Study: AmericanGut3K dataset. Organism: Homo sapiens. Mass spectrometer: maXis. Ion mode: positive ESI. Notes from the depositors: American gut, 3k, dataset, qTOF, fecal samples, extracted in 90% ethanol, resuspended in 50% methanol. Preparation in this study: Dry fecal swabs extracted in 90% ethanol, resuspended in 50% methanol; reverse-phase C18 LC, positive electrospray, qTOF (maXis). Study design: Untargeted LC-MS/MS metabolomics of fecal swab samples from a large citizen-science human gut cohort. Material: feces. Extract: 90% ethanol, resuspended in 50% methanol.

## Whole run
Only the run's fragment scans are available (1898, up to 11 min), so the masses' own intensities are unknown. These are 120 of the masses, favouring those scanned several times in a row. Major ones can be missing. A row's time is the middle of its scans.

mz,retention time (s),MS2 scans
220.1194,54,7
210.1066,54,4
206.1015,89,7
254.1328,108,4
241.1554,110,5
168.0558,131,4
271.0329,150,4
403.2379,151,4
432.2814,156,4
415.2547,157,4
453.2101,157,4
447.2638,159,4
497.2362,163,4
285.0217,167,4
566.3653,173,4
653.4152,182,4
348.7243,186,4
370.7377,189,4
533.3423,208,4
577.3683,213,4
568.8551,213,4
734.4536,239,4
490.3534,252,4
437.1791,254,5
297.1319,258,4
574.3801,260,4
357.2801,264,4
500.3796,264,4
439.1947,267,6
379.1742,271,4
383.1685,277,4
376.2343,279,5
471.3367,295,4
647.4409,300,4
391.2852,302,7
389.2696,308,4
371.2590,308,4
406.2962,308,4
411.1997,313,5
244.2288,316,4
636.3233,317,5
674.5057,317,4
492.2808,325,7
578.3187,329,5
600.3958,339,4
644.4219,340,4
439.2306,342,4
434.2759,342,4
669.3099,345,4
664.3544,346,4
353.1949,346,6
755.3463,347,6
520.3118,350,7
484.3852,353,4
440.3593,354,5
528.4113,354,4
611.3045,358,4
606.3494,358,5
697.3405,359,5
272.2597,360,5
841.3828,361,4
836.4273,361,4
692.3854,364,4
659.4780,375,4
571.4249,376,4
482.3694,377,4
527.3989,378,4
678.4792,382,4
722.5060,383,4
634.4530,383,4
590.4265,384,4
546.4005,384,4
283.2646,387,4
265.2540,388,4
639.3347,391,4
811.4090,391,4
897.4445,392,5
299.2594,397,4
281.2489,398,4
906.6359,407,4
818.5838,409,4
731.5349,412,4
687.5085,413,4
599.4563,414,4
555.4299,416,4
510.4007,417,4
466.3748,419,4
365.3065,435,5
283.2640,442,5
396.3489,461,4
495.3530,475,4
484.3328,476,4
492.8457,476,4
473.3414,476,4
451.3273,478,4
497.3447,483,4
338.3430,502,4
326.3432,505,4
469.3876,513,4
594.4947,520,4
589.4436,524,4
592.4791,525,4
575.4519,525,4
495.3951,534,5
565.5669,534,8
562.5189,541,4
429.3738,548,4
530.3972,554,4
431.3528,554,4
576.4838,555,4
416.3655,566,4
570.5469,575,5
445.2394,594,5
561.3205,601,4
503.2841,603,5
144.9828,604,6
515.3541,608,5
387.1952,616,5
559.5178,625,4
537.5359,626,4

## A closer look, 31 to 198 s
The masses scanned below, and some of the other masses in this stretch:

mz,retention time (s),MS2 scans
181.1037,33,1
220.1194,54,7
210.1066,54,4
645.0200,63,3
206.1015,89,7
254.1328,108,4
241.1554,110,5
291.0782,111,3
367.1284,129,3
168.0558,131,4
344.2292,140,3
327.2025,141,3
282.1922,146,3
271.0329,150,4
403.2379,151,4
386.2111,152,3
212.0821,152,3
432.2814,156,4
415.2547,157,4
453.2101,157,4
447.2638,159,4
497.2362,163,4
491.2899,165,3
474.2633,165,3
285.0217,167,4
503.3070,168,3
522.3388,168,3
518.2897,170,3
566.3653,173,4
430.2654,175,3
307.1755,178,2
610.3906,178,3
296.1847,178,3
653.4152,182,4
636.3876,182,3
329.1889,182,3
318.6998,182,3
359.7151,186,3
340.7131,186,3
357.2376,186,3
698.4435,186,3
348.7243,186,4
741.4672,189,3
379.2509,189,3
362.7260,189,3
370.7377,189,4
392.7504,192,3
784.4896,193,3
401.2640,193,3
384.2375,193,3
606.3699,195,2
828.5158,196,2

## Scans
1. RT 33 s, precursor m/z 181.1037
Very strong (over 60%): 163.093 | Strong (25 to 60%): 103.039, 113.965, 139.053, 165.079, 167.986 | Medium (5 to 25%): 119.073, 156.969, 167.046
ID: Neutral losses: H2O to 163.093. No formula scored well. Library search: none.

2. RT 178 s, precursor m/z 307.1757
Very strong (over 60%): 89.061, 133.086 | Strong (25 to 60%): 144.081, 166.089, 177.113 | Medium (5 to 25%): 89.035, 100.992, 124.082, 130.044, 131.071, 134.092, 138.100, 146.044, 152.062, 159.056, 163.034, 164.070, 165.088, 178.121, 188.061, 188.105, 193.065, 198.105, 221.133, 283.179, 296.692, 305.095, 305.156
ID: Fragments with one fitting formula: 144.081 C10H10N+. No formula scored well. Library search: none.

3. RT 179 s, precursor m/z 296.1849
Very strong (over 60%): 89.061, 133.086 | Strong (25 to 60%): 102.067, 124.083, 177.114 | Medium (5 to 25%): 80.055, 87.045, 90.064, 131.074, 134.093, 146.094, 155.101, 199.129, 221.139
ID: Ion formula probably C16H26NO4+. A better scan would help confirm this.

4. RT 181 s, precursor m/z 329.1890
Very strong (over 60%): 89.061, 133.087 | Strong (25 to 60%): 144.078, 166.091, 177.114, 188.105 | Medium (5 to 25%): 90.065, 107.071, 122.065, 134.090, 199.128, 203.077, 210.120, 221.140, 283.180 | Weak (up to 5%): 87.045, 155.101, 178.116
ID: Fragments with one fitting formula: 107.071 C4H11O3+. No formula scored well. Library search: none.

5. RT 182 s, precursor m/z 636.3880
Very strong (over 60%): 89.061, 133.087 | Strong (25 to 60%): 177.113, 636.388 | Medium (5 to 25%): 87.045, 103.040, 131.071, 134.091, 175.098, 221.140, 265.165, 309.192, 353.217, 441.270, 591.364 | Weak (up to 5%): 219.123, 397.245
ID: Fragments with one fitting formula: 131.071 C6H11O3+, 87.045 C4H7O2+. No formula scored well. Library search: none.

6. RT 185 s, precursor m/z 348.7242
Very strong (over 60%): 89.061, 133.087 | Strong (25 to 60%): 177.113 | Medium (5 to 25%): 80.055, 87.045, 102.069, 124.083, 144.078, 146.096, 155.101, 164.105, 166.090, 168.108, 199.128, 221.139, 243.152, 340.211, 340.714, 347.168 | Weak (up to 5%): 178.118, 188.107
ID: Fragments with one fitting formula: 146.096 C10H12N+, 87.045 C4H7O2+. No formula scored well. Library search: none.

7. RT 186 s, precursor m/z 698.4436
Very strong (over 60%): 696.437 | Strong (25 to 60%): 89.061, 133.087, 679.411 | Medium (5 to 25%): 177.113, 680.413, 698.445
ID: Likely HO-PEG15-OH, OCCOCCOCCOCCOCCOCCOCCOCCOCCOCCOCCOCCOCCOCCOCCO (C30H62O16, [M+NH4]+). The selected precursor is its M+2 isotope peak.

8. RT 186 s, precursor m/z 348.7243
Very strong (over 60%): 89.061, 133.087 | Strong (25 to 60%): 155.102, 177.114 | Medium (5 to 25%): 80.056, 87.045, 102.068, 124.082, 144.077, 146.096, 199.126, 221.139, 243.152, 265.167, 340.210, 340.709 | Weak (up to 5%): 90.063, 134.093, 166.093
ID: Fragments with one fitting formula: 146.096 C10H12N+, 87.045 C4H7O2+. No formula scored well. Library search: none.

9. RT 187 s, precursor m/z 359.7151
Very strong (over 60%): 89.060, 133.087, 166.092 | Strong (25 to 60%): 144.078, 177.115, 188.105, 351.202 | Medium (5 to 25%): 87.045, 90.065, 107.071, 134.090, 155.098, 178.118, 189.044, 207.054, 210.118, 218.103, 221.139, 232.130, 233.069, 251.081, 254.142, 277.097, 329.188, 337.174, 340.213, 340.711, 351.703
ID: Fragments with one fitting formula: 107.071 C4H11O3+, 89.060 C4H9O2+. Commonly read as 89.060 (polyethylene glycol unit), though other structures fit. No formula scored well. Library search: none.

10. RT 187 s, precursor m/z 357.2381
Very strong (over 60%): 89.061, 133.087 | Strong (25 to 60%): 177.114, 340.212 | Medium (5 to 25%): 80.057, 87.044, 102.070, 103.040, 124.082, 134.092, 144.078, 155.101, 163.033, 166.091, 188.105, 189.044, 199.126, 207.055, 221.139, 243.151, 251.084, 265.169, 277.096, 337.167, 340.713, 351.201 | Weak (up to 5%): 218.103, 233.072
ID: Neutral losses: NH3 to 340.212. Fragments with one fitting formula: 87.044 C4H7O2+. No formula scored well. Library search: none.

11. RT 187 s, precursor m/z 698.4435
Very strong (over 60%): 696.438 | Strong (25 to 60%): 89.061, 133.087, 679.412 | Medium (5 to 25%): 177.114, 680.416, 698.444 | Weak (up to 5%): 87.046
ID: [M+NH4]+ of C30H62O16; best candidate, uncertain: HO-PEG15-OH, OCCOCCOCCOCCOCCOCCOCCOCCOCCOCCOCCOCCOCCOCCOCCO. The selected precursor is its M+2 isotope peak.

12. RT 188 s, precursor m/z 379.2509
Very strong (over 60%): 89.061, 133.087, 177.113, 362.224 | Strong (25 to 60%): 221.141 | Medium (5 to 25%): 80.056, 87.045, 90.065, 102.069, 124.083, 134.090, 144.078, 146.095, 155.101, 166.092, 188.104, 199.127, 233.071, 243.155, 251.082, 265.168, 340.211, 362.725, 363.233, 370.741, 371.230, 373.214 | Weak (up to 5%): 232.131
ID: Neutral losses: NH3 to 362.224. Fragments with one fitting formula: 146.095 C10H12N+. No formula scored well. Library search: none.

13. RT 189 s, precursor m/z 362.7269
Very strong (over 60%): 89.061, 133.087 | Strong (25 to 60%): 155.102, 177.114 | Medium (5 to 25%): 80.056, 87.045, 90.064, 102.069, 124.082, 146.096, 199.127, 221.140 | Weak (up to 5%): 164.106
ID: Fragments with one fitting formula: 146.096 C10H12N+, 87.045 C4H7O2+. No formula scored well. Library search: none.

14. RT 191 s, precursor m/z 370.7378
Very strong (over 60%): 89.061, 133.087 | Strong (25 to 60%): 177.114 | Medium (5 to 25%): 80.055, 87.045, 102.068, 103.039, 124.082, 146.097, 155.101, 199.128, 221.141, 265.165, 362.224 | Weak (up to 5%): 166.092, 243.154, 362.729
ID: Fragments with one fitting formula: 146.097 C10H12N+, 103.039 C4H7O3+. No formula scored well. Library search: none.

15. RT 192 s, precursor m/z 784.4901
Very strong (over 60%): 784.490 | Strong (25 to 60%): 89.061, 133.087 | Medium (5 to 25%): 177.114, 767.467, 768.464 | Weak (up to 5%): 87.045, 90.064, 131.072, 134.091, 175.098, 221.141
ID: Ion formula probably C34H74NO18+. A better scan would help confirm this.
Peak assignments:
- 767.467: C34H71O18+ loss of NH3
- 784.490: C34H74NO18+ precursor

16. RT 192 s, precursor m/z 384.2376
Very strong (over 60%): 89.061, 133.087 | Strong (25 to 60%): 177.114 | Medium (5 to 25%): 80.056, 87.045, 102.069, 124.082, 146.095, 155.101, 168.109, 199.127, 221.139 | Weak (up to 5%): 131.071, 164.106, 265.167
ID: Ion formula probably C20H34NO6+. A better scan would help confirm this.

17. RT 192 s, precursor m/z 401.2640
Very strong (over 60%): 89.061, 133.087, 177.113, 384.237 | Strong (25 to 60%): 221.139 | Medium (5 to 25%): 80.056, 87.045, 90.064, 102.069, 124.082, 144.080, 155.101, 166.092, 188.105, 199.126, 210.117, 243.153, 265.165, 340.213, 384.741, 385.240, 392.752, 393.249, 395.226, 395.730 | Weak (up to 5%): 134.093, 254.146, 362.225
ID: Ion formula probably C20H37N2O6+. A better scan would help confirm this.

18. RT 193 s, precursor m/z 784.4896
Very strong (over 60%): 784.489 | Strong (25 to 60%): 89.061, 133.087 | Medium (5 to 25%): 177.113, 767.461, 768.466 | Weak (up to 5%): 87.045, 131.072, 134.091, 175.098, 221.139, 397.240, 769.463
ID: Ion formula probably C34H74NO18+. A better scan would help confirm this.

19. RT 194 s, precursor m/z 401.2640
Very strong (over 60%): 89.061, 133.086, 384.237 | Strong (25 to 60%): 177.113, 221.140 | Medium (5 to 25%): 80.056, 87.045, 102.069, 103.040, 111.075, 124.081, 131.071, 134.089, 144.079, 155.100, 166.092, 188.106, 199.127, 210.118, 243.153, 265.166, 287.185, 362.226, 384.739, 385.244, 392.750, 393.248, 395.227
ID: Ion formula probably C20H37N2O6+. A better scan would help confirm this.
Peak assignments:
- 103.040: C4H7O3+
- 131.071: C6H11O3+
- 188.106: C12H14NO+
- 221.140: C13H19NO2+•
- 265.166: C15H23NO3+•
- 287.185: C15H27O5+ loss of C5H10N2O
- 384.237: C20H34NO6+ loss of NH3

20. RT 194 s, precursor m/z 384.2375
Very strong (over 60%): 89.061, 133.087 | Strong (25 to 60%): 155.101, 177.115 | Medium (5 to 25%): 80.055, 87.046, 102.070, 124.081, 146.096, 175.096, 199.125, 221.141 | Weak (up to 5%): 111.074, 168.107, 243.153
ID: Ion formula probably C20H34NO6+. A better scan would help confirm this.

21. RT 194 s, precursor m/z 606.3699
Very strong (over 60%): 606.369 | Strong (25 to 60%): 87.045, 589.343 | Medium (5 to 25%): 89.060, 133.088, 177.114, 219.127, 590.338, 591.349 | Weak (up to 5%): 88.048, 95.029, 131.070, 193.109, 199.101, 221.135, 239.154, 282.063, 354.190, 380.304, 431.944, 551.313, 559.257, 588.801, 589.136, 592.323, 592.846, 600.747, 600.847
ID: Ion formula C26H56NO14+; adduct and structure open. A better scan would help confirm this.
Ranked candidates:
- NOCCOCCOCCOCCOCCOCCOCCOCCOCCOCCOCCOCCOCCO as [M+H]+ 12%
- CC(=O)OCCOCCOCCOCCOCCOCCOCCOCCOCCOCCOCCOCCO as [M+NH4]+ (in silico) 4%
- COC(=O)CCOCCOCCOCCOCCOCCOCCOCCOCCOCCOCCOCCO as [M+NH4]+ 4%
- none of these 80%
Peak assignments:
- 89.060: C4H9O2+
- 131.070: C6H11O3+
- 589.343: C26H53O14+ loss of NH3
- 590.338: C25H52NO14+ loss of CH4
- 606.369: C26H56NO14+ precursor

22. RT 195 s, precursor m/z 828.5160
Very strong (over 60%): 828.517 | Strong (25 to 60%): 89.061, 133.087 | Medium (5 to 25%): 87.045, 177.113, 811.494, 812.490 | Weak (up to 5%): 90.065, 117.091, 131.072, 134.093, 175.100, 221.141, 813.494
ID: Ion formula probably C36H78NO19+. A better scan would help confirm this.

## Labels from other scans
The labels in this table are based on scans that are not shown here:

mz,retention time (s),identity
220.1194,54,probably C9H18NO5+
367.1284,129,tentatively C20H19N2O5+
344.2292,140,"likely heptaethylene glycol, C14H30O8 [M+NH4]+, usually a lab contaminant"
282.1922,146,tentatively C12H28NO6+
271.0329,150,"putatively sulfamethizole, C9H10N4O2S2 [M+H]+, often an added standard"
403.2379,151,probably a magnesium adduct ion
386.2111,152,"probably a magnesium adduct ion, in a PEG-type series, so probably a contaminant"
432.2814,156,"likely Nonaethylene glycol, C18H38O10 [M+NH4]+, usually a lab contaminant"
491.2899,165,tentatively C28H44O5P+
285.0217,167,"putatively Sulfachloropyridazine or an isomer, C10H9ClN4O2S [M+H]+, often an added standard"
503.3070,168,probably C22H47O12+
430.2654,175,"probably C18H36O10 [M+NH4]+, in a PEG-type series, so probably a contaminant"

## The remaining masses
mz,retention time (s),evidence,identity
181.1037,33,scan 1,no label
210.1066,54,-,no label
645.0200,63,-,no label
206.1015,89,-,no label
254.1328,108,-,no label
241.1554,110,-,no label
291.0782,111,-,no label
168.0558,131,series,"likely an ethoxylated polymer, one of a series 44.026 Da apart in neutral mass"
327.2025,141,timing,"probably [M+H]+ of the molecule that gives 344.2292 (likely heptaethylene glycol), usually a lab contaminant"
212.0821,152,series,"likely an ethoxylated polymer, one of a series 44.026 Da apart in neutral mass"
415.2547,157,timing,"probably [M+H]+ of the molecule that gives 432.2814 (likely Nonaethylene glycol), usually a lab contaminant"
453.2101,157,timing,"probably [M+K]+ of the molecule that gives 432.2814 (likely Nonaethylene glycol), usually a lab contaminant"
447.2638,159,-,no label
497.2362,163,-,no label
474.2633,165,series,"likely an ethoxylated polymer, one of a series 44.026 Da apart in neutral mass"
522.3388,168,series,"likely an ethoxylated polymer, one of a series 44.026 Da apart in neutral mass"
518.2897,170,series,"likely an ethoxylated polymer, one of a series 44.026 Da apart in neutral mass"
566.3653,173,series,"likely an ethoxylated polymer, one of a series 44.026 Da apart in neutral mass"
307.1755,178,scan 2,no label
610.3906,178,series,"likely an ethoxylated polymer, one of a series 44.026 Da apart in neutral mass"
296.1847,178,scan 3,tentatively C16H26NO4+
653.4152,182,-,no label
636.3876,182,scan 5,no label
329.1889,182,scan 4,no label
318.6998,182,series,"likely an ethoxylated polymer, one of a series 44.026 Da apart in neutral mass"
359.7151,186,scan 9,no label
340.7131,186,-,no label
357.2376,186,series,"likely an ethoxylated polymer, one of a series 44.026 Da apart in neutral mass"
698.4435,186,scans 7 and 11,"perhaps an isotope peak of C30H66NO16+, in a PEG-type series, so probably a contaminant"
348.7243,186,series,"likely an ethoxylated polymer, one of a series 44.026 Da apart in neutral mass"
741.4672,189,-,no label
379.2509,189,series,"likely an ethoxylated polymer, one of a series 44.026 Da apart in neutral mass"
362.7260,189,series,"likely an ethoxylated polymer, one of a series 44.026 Da apart in neutral mass"
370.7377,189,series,"likely an ethoxylated polymer, one of a series 44.026 Da apart in neutral mass"
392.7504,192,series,"likely an ethoxylated polymer, one of a series 44.026 Da apart in neutral mass"
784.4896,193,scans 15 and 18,"tentatively C34H74NO18+, in a PEG-type series, so probably a contaminant"
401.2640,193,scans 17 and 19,tentatively C20H37N2O6+
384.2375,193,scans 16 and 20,tentatively C20H34NO6+
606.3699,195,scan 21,"probably C26H56NO14+, in a PEG-type series, so probably a contaminant"
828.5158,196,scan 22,"tentatively C36H78NO19+, in a PEG-type series, so probably a contaminant"

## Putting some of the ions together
- At 140 s, 2 masses probably come from one molecule, likely heptaethylene glycol (C14H30O8), usually a lab contaminant: 344.2292 [M+NH4]+ and 327.2025 [M+H]+.
- At 156 s, 3 masses probably come from one molecule, likely Nonaethylene glycol (C18H38O10), usually a lab contaminant: 432.2814 [M+NH4]+, 415.2547 [M+H]+ and 453.2101 [M+K]+.